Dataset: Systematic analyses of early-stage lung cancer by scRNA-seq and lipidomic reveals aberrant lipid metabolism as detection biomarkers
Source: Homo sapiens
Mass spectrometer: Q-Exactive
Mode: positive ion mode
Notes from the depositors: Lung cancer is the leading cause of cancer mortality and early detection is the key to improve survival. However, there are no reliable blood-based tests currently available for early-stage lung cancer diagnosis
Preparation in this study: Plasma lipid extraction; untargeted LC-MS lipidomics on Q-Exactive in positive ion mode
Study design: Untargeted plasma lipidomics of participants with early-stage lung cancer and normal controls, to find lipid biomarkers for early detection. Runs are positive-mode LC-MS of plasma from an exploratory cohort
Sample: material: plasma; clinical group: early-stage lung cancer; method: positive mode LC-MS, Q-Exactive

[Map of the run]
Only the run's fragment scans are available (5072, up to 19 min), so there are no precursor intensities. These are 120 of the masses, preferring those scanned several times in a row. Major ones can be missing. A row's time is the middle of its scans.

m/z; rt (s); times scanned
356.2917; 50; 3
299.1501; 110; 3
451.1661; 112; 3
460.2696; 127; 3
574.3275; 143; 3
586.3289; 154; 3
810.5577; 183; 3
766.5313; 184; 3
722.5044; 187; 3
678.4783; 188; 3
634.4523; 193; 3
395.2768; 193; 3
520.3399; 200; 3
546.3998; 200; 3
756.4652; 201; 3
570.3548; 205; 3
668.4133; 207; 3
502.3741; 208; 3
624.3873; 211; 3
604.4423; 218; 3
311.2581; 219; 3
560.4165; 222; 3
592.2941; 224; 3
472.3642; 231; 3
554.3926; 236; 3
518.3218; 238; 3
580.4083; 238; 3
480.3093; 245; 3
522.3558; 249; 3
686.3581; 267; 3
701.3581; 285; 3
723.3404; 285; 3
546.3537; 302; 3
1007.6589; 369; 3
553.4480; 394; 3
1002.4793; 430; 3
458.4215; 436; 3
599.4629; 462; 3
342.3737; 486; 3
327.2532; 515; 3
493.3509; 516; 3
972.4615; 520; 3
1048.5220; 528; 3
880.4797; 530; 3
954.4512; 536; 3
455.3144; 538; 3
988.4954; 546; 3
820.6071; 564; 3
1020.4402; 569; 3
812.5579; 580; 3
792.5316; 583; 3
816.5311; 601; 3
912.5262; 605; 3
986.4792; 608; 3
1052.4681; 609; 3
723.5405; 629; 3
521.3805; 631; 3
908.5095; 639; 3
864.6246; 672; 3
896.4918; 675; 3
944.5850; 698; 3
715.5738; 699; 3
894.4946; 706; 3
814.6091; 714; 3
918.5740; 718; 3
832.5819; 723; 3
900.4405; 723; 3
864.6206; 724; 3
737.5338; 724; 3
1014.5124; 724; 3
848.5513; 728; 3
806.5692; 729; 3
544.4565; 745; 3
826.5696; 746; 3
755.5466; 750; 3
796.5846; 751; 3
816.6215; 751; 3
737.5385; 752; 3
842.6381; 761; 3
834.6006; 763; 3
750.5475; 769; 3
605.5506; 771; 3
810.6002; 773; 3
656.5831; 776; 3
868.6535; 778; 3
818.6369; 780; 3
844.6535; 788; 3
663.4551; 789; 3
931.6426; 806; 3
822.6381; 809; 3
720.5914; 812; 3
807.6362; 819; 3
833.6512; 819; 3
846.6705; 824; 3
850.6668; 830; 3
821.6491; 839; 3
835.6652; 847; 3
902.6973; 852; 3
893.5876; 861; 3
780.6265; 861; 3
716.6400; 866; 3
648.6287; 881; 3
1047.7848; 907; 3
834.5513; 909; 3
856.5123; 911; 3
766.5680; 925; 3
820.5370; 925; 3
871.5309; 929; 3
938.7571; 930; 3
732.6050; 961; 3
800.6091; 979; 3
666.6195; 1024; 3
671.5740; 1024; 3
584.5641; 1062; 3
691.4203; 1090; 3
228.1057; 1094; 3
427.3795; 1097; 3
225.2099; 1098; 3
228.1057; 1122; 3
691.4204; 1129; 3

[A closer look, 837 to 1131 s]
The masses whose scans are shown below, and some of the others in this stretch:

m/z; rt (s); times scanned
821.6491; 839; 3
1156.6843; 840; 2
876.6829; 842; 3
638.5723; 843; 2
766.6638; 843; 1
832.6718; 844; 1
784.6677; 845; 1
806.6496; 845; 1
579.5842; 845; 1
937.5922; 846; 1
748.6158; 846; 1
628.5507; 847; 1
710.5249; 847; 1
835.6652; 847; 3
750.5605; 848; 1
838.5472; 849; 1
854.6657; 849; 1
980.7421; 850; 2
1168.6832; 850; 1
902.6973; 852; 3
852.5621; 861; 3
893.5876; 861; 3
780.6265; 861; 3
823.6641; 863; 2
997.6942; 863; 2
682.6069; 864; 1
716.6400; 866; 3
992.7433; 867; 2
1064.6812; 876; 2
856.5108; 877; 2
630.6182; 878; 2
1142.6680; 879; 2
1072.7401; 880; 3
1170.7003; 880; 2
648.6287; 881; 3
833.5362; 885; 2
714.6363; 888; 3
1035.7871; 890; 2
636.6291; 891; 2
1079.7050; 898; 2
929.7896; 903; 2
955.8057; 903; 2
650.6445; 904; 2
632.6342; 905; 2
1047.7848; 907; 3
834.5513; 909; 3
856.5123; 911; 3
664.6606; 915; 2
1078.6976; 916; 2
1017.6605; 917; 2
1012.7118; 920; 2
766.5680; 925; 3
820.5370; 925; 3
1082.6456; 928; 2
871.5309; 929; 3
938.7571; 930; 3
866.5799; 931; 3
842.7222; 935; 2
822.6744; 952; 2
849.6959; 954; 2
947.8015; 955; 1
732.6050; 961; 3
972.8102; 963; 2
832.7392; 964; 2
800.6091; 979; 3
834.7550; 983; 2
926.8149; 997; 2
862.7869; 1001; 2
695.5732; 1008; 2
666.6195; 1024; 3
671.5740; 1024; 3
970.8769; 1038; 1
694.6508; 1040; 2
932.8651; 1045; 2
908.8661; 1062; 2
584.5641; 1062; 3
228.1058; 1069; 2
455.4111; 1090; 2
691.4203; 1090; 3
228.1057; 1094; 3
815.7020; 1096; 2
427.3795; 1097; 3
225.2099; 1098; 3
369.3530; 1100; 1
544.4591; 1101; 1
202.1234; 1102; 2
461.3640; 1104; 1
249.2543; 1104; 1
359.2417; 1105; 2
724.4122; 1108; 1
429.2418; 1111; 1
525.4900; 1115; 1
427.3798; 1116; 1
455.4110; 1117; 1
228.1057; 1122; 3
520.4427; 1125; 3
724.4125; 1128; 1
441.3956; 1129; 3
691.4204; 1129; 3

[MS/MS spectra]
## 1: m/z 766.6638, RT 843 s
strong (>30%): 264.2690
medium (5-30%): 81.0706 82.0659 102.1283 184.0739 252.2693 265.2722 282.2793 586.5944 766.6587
Low-mass fragments fit 102.1283 C6H16N+, 82.0659 C5H8N+, 81.0706 C6H9+.

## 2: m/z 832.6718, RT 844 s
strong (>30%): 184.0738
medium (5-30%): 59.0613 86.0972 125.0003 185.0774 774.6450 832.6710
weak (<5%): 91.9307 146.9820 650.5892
Low-mass fragments fit 86.0972 C5H12N+, 59.0613 C2H7N2+.

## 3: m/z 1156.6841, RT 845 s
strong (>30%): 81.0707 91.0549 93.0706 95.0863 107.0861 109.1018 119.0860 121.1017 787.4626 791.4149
Low-mass fragments fit 121.1017 C9H13+, 119.0860 C9H11+, 109.1018 C8H13+, 107.0861 C8H11+, 95.0863 C7H11+, 93.0706 C7H9+, 91.0549 C7H7+, 81.0707 C6H9+. Commonly read as 91.0549 (benzyl or tropylium), though other structures fit.

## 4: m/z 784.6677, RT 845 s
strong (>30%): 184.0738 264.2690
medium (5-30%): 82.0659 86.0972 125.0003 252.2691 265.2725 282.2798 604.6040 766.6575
Fragments are those of a hexosylceramide. Mass fits HexCer 18:1;O2/22:0, C46H89NO8, as [M+H]+.
Peak formulas, by exact mass:
  82.0659 C5H8N+
  252.2691 C17H34N+
  264.2690 C18H34N+
  282.2798 C18H36NO+
  604.6040 C40H78NO2+
  766.6575 C46H88NO7+ loss of H2O

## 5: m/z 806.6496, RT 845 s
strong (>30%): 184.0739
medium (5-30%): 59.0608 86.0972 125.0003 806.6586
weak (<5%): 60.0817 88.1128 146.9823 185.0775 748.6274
Comes out with scan 4, and together they fit one molecule, C46H89NO8, as [M+H]+ there and [M+Na]+ here. From this scan alone: Low-mass fragments fit 86.0972 C5H12N+, 59.0608 C2H7N2+.

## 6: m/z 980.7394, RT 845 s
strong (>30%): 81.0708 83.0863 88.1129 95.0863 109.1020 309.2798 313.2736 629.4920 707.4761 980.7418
Low-mass fragments fit 109.1020 C8H13+, 95.0863 C7H11+, 88.1129 C5H14N+, 83.0863 C6H11+, 81.0708 C6H9+.

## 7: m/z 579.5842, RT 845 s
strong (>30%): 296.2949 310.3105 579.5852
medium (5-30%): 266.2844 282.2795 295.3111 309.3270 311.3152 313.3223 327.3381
Likely N-[2-(heptadecanoylamino)ethyl]octadecanamide, CCCCCCCCCCCCCCCCCC(=O)NCCNC(=O)CCCCCCCCCCCCCCCC or a close isomer (C37H74N2O2, [M+H]+). Estimated probability 0.72. Likely class: Fatty Acyls.
Peak formulas, by exact mass:
  266.2844 C18H36N+
  282.2795 C18H36NO+
  295.3111 C19H39N2+
  296.2949 C19H38NO+
  309.3270 C20H41N2+
  310.3105 C20H40NO+
  313.3223 C19H41N2O+
  327.3381 C20H43N2O+
  579.5852 C37H75N2O2+ (precursor)

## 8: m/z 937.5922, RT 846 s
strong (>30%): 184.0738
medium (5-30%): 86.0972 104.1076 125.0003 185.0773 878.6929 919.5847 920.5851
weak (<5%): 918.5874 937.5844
Ion formula probably C50H86N2O12P+. Estimated probability 0.61.
Peak formulas, by exact mass:
  86.0972 C5H12N+
  104.1076 C5H14NO+
  125.0003 C2H6O4P+
  919.5847 C50H84N2O11P+ loss of H2O

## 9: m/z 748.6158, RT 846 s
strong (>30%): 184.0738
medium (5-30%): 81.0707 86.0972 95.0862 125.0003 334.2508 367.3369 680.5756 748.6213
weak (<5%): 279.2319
A weak lead: LPC 34:0, C42H86NO7P, [M+H]+. A better scan would help confirm this. Estimated probability 0.58.
Peak formulas, by exact mass:
  81.0707 C6H9+
  86.0972 C5H12N+
  95.0862 C7H11+
  125.0003 C2H6O4P+
  279.2319 C18H31O2+
  334.2508 C17H37NO3P+
  367.3369 C27H43+
  748.6213 C42H87NO7P+ (precursor)

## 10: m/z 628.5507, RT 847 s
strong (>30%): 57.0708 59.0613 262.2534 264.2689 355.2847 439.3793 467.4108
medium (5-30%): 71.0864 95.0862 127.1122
Ion formula C37H74NO6+; adduct and structure open. Estimated probability 0.95. Likely class: Glycerolipids.
Peak formulas, by exact mass:
  57.0708 C4H9+
  71.0864 C5H11+
  95.0862 C7H11+
  127.1122 C8H15O+
  262.2534 C18H32N+
  264.2689 C18H34N+
  355.2847 C21H39O4+
  439.3793 C27H51O4+
  467.4108 C29H55O4+

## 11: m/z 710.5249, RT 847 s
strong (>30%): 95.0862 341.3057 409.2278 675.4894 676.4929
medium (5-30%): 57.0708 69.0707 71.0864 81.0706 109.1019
Mass differences fit H2O + NH3 to 675.4894. Low-mass fragments fit 109.1019 C8H13+, 95.0862 C7H11+, 81.0706 C6H9+, 71.0864 C5H11+, 69.0707 C5H9+, 57.0708 C4H9+.

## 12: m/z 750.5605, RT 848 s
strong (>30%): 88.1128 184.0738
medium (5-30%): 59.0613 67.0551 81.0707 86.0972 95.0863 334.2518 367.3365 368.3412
Ion formula probably C40H81NO9P+. A better scan would help confirm this. Estimated probability 0.71.
Peak formulas, by exact mass:
  67.0551 C5H7+
  81.0707 C6H9+
  86.0972 C5H12N+
  88.1128 C5H14N+
  95.0863 C7H11+
  334.2518 C17H37NO3P+
  367.3365 C27H43+

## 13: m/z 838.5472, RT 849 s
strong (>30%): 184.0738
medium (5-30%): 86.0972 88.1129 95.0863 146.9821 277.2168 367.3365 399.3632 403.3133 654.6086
Low-mass fragments fit 95.0863 C7H11+, 88.1129 C5H14N+, 86.0972 C5H12N+.

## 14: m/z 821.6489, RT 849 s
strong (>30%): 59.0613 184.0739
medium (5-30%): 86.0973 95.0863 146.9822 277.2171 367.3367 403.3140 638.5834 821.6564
A weak lead: SM 41:2;O2, C46H91N2O6P, [M+Na]+. Estimated probability 0.59.
Peak formulas, by exact mass:
  59.0613 C2H7N2+
  86.0973 C5H12N+
  95.0863 C7H11+
  821.6564 C46H91N2NaO6P+ (precursor)

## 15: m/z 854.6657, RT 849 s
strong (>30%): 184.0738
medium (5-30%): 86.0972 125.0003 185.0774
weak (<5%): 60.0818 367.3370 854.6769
Ion formula probably C49H93NO8P+. Estimated probability 0.85.
Peak formulas, by exact mass:
  86.0972 C5H12N+
  125.0003 C2H6O4P+
  854.6769 C49H93NO8P+ (precursor)

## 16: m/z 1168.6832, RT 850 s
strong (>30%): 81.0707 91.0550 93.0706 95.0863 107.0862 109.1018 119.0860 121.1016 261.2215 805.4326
Low-mass fragments fit 121.1016 C9H13+, 119.0860 C9H11+, 109.1018 C8H13+, 107.0862 C8H11+, 95.0863 C7H11+, 93.0706 C7H9+, 91.0550 C7H7+, 81.0707 C6H9+. Commonly read as 91.0550 (benzyl or tropylium), though other structures fit.

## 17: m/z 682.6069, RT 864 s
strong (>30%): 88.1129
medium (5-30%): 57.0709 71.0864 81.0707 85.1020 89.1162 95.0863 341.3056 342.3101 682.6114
Ion formula probably C42H81O6+. The selected precursor is its M+1 isotope peak. Estimated probability 0.59.

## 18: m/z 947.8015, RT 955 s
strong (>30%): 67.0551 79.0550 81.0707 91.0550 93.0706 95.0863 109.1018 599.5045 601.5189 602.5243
Low-mass fragments fit 109.1018 C8H13+, 95.0863 C7H11+, 93.0706 C7H9+, 91.0550 C7H7+, 81.0707 C6H9+, 79.0550 C6H7+, 67.0551 C5H7+. Commonly read as 91.0550 (benzyl or tropylium), though other structures fit.

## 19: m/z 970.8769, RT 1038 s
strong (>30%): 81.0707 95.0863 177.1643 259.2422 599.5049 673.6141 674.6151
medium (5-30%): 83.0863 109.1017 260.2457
Ion formula C62H116NO6+; adduct and structure open. Estimated probability 1.00.
Peak formulas, by exact mass:
  81.0707 C6H9+
  83.0863 C6H11+
  95.0863 C7H11+
  109.1017 C8H13+
  177.1643 C13H21+
  259.2422 C19H31+
  599.5049 C39H67O4+
  673.6141 C44H81O4+

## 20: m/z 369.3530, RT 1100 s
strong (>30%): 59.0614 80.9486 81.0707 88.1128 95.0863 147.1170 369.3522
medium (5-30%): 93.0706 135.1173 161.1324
Ion formula probably C27H45+. Estimated probability 0.78.
Peak formulas, by exact mass:
  81.0707 C6H9+
  93.0706 C7H9+
  95.0863 C7H11+
  135.1173 C10H15+
  147.1170 C11H15+
  161.1324 C12H17+
  369.3522 C27H45+ (precursor)

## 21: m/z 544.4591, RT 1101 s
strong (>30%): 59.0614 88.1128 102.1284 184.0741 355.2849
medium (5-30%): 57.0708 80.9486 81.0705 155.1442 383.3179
Low-mass fragments fit 102.1284 C6H16N+, 88.1128 C5H14N+, 81.0705 C6H9+, 59.0614 C2H7N2+, 57.0708 C4H9+.

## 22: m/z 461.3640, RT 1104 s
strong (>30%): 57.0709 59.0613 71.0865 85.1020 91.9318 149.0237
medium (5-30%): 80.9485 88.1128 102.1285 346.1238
[M+H]+ of C29H48O4; a weak lead is CC(C)CCCCCCCCOC(=O)c1ccccc1C(=O)OCCCCCCCC(C)C or something close to it. Estimated probability 0.50.
Possible structures for C29H48O4 [M+H]+ (probability):
  CC(C)CCCCCCCCOC(=O)c1ccccc1C(=O)OCCCCCCCC(C)C, p=8%
  1-O-decyl 2-O-undecyl benzene-1,2-dicarboxylate, CCCCCCCCCCCOC(=O)c1ccccc1C(=O)OCCCCCCCCCC, p=8%
  CC(C)CCCCCCCCCCOC(=O)c1ccccc1C(=O)OCCCCCC(C)C, p=5%
  1-O-decyl 2-O-(9-methyldecyl) benzene-1,2-dicarboxylate, CCCCCCCCCCOC(=O)c1ccccc1C(=O)OCCCCCCCCC(C)C, p=4%
  2-O-(8-methylnonyl) 1-O-undecyl benzene-1,2-dicarboxylate, CCCCCCCCCCCOC(=O)c1ccccc1C(=O)OCCCCCCCC(C)C, p=3%
  other, p=72%
Peak formulas, by exact mass:
  57.0709 C4H9+
  71.0865 C5H11+
  85.1020 C6H13+
  149.0237 C8H5O3+

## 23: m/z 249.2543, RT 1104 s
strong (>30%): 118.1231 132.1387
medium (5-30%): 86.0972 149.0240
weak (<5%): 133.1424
Low-mass fragments fit 132.1387 C7H18NO+, 118.1231 C6H16NO+.

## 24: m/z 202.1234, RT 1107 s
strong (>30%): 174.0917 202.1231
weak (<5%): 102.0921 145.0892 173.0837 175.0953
[M+H]+ of C13H15NO; best candidate, uncertain: 6-ethoxy-2,4-dimethylquinoline, CCOc1ccc2nc(C)cc(C)c2c1. Estimated probability 0.66.
Possible structures for C13H15NO [M+H]+ (probability):
  6-ethoxy-2,4-dimethylquinoline, CCOc1ccc2nc(C)cc(C)c2c1, p=66%
  other, p=34%
Peak formulas, by exact mass:
  174.0917 C11H12NO+ loss of C2H4
  202.1231 C13H16NO+ (precursor)

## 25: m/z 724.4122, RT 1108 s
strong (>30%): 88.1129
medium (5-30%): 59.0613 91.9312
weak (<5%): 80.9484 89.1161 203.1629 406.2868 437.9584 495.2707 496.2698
Low-mass fragments fit 88.1129 C5H14N+, 59.0613 C2H7N2+.

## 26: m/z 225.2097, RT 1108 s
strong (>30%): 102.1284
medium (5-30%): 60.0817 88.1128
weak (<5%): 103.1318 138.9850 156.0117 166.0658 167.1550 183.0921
Low-mass fragments fit 102.1284 C6H16N+, 88.1128 C5H14N+, 60.0817 C3H10N+.

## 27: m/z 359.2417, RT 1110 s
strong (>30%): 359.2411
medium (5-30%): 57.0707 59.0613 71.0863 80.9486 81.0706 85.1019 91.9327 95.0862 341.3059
Ion formula C17H36NaO6+; adduct and structure open. This ion alone may not settle the call.

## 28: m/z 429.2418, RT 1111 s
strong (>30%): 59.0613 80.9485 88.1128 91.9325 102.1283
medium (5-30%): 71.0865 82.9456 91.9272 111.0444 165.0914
Low-mass fragments fit 102.1283 C6H16N+, 88.1128 C5H14N+, 71.0865 C5H11+, 59.0613 C2H7N2+.

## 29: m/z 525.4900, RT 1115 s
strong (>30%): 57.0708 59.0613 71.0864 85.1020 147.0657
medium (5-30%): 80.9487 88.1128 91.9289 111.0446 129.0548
Ion formula probably C33H65O4+. A better scan would help confirm this. Estimated probability 0.60.
Peak formulas, by exact mass:
  57.0708 C4H9+
  71.0864 C5H11+
  85.1020 C6H13+
  111.0446 C6H7O2+
  129.0548 C6H9O3+
  147.0657 C6H11O4+

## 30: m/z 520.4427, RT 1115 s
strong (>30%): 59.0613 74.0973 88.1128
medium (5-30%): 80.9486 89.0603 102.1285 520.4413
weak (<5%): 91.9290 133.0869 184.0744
Low-mass fragments fit 102.1285 C6H16N+, 89.0603 C4H9O2+, 88.1128 C5H14N+, 74.0973 C4H12N+, 59.0613 C2H7N2+.

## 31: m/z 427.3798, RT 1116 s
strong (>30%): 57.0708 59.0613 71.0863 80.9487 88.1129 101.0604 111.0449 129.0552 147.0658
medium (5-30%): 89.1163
Likely formula C26H50O4 ([M+H]+, ion C26H51O4+). A better scan would help confirm this. Estimated probability 0.81.
Peak formulas, by exact mass:
  57.0708 C4H9+
  71.0863 C5H11+
  101.0604 C5H9O2+
  111.0449 C6H7O2+
  129.0552 C6H9O3+
  147.0658 C6H11O4+

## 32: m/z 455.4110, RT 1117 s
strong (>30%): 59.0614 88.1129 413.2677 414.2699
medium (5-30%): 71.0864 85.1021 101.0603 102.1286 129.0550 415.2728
Likely formula C28H54O4 ([M+H]+, ion C28H55O4+). Some main peaks are unassigned, so the spectrum may be mixed.

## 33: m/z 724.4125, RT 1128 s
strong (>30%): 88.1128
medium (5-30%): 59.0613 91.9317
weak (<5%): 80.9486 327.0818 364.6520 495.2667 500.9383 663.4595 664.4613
Low-mass fragments fit 88.1128 C5H14N+, 59.0613 C2H7N2+.

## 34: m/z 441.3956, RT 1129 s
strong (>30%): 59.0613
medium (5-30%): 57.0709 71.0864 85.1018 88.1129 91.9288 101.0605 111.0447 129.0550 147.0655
Likely formula C27H52O4 ([M+H]+, ion C27H53O4+). Estimated probability 0.90. Likely class: Fatty Acyls.
Possible structures for C27H52O4 [M+H]+ (probability):
  CCCCCCCCCCCCCOC(=O)CCCCC(=O)OCCCCCCCC (in silico), p=14%
  other, p=86%
Peak formulas, by exact mass:
  57.0709 C4H9+
  71.0864 C5H11+
  85.1018 C6H13+
  101.0605 C5H9O2+
  111.0447 C6H7O2+
  129.0550 C6H9O3+
  147.0655 C6H11O4+

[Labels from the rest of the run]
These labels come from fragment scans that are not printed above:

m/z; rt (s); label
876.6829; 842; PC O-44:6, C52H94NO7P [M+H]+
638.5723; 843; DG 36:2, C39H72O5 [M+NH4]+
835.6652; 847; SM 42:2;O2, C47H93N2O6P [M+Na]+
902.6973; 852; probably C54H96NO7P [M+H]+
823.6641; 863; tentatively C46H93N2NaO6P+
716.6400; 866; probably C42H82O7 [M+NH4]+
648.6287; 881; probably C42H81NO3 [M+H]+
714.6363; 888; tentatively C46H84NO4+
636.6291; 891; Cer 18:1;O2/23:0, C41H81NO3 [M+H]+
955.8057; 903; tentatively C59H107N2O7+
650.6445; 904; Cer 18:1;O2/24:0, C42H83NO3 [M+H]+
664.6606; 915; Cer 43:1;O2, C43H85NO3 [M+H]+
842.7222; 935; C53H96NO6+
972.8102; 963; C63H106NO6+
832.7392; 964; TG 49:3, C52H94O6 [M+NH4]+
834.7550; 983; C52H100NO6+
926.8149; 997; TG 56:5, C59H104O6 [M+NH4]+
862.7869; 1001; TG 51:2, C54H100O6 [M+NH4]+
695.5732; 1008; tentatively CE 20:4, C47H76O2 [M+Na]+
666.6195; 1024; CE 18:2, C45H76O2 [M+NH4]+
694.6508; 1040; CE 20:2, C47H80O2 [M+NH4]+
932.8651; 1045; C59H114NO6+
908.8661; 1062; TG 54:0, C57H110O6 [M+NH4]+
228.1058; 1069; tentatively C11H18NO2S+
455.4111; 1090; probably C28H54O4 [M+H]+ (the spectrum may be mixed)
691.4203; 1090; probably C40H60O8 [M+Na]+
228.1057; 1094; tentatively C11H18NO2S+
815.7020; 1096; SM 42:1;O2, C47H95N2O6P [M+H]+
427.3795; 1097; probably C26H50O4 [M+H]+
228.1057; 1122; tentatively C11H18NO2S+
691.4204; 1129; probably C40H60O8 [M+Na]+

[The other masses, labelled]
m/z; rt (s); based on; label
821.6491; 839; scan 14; tentatively SM 41:2;O2, C46H91N2O6P [M+Na]+
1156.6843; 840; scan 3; unlabelled
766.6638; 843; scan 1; unlabelled
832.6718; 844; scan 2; unlabelled
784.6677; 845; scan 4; HexCer 18:1;O2/22:0, C46H89NO8 [M+H]+
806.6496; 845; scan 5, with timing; probably [M+Na]+ of the molecule that gives 784.6677 (HexCer 18:1;O2/22:0)
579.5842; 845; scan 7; likely N-[2-(heptadecanoylamino)ethyl]octadecanamide or an isomer, C37H74N2O2 [M+H]+, usually a lab contaminant
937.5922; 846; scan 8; tentatively C50H86N2O12P+
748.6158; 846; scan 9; tentatively LPC 34:0, C42H86NO7P [M+H]+
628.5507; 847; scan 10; C37H74NO6+
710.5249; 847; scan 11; unlabelled
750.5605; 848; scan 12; tentatively C40H81NO9P+
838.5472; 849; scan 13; unlabelled
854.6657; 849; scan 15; tentatively C49H93NO8P+
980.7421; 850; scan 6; unlabelled
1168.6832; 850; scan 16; unlabelled
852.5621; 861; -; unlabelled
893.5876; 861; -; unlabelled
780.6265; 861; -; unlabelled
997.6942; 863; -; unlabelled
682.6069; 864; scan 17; perhaps an isotope peak of C42H81O6+
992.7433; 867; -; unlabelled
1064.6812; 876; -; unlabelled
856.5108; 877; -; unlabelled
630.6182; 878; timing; probably [M+H-H2O]+ of the molecule that gives 648.6287 (C42H81NO3)
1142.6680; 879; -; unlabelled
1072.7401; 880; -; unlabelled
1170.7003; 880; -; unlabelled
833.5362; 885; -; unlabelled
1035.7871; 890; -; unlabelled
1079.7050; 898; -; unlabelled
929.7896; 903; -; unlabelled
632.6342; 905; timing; probably [M+H-H2O]+ of the molecule that gives 650.6445 (Cer 18:1;O2/24:0)
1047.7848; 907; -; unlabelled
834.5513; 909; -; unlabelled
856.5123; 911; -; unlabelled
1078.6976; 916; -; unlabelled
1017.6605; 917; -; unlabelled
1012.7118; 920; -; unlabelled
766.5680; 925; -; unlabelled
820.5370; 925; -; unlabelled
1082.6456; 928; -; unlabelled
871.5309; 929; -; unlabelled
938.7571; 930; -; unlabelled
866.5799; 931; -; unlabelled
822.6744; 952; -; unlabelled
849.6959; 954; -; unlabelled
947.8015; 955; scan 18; unlabelled
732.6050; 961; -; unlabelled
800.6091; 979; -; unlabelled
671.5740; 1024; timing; probably [M+Na]+ of the molecule that gives 666.6195 (CE 18:2)
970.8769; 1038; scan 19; C62H116NO6+
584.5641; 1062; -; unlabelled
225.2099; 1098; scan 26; unlabelled
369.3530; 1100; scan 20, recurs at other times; tentatively C27H45+ (perhaps background, or a peak's tail)
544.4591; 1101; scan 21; unlabelled
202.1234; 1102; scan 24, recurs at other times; tentatively 6-ethoxy-2,4-dimethylquinoline, C13H15NO [M+H]+ (perhaps background, or a peak's tail)
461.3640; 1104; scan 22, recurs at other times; tentatively CC(C)CCCCCCCCOC(=O)c1ccccc1C(=O)OCCCCCCCC(C)C or an isomer, C29H48O4 [M+H]+, usually a lab contaminant (perhaps background, or a peak's tail)
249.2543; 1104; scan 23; unlabelled
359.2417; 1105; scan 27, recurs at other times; probably C17H36NaO6+ (perhaps background, or a peak's tail)
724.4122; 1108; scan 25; unlabelled
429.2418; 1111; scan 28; unlabelled
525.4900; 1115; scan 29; tentatively C33H65O4+
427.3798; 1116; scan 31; probably C26H50O4 [M+H]+
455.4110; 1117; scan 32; probably C28H54O4 [M+H]+ (the spectrum may be mixed)
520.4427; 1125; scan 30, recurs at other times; unlabelled (perhaps background, or a peak's tail)
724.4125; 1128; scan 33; unlabelled
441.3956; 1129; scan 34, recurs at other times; probably C27H52O4 [M+H]+ (perhaps background, or a peak's tail)

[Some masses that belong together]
- At 845 s, 2 masses probably come from one molecule, HexCer 18:1;O2/22:0 (C46H89NO8): 784.6677 [M+H]+ and 806.6496 [M+Na]+.
- At 881 s, 2 masses probably come from one molecule, C42H81NO3: 648.6287 [M+H]+ and 630.6182 [M+H-H2O]+.
- At 904 s, 2 masses probably come from one molecule, Cer 18:1;O2/24:0 (C42H83NO3): 650.6445 [M+H]+ and 632.6342 [M+H-H2O]+.
- At 1024 s, 2 masses probably come from one molecule, CE 18:2 (C45H76O2): 666.6195 [M+NH4]+ and 671.5740 [M+Na]+.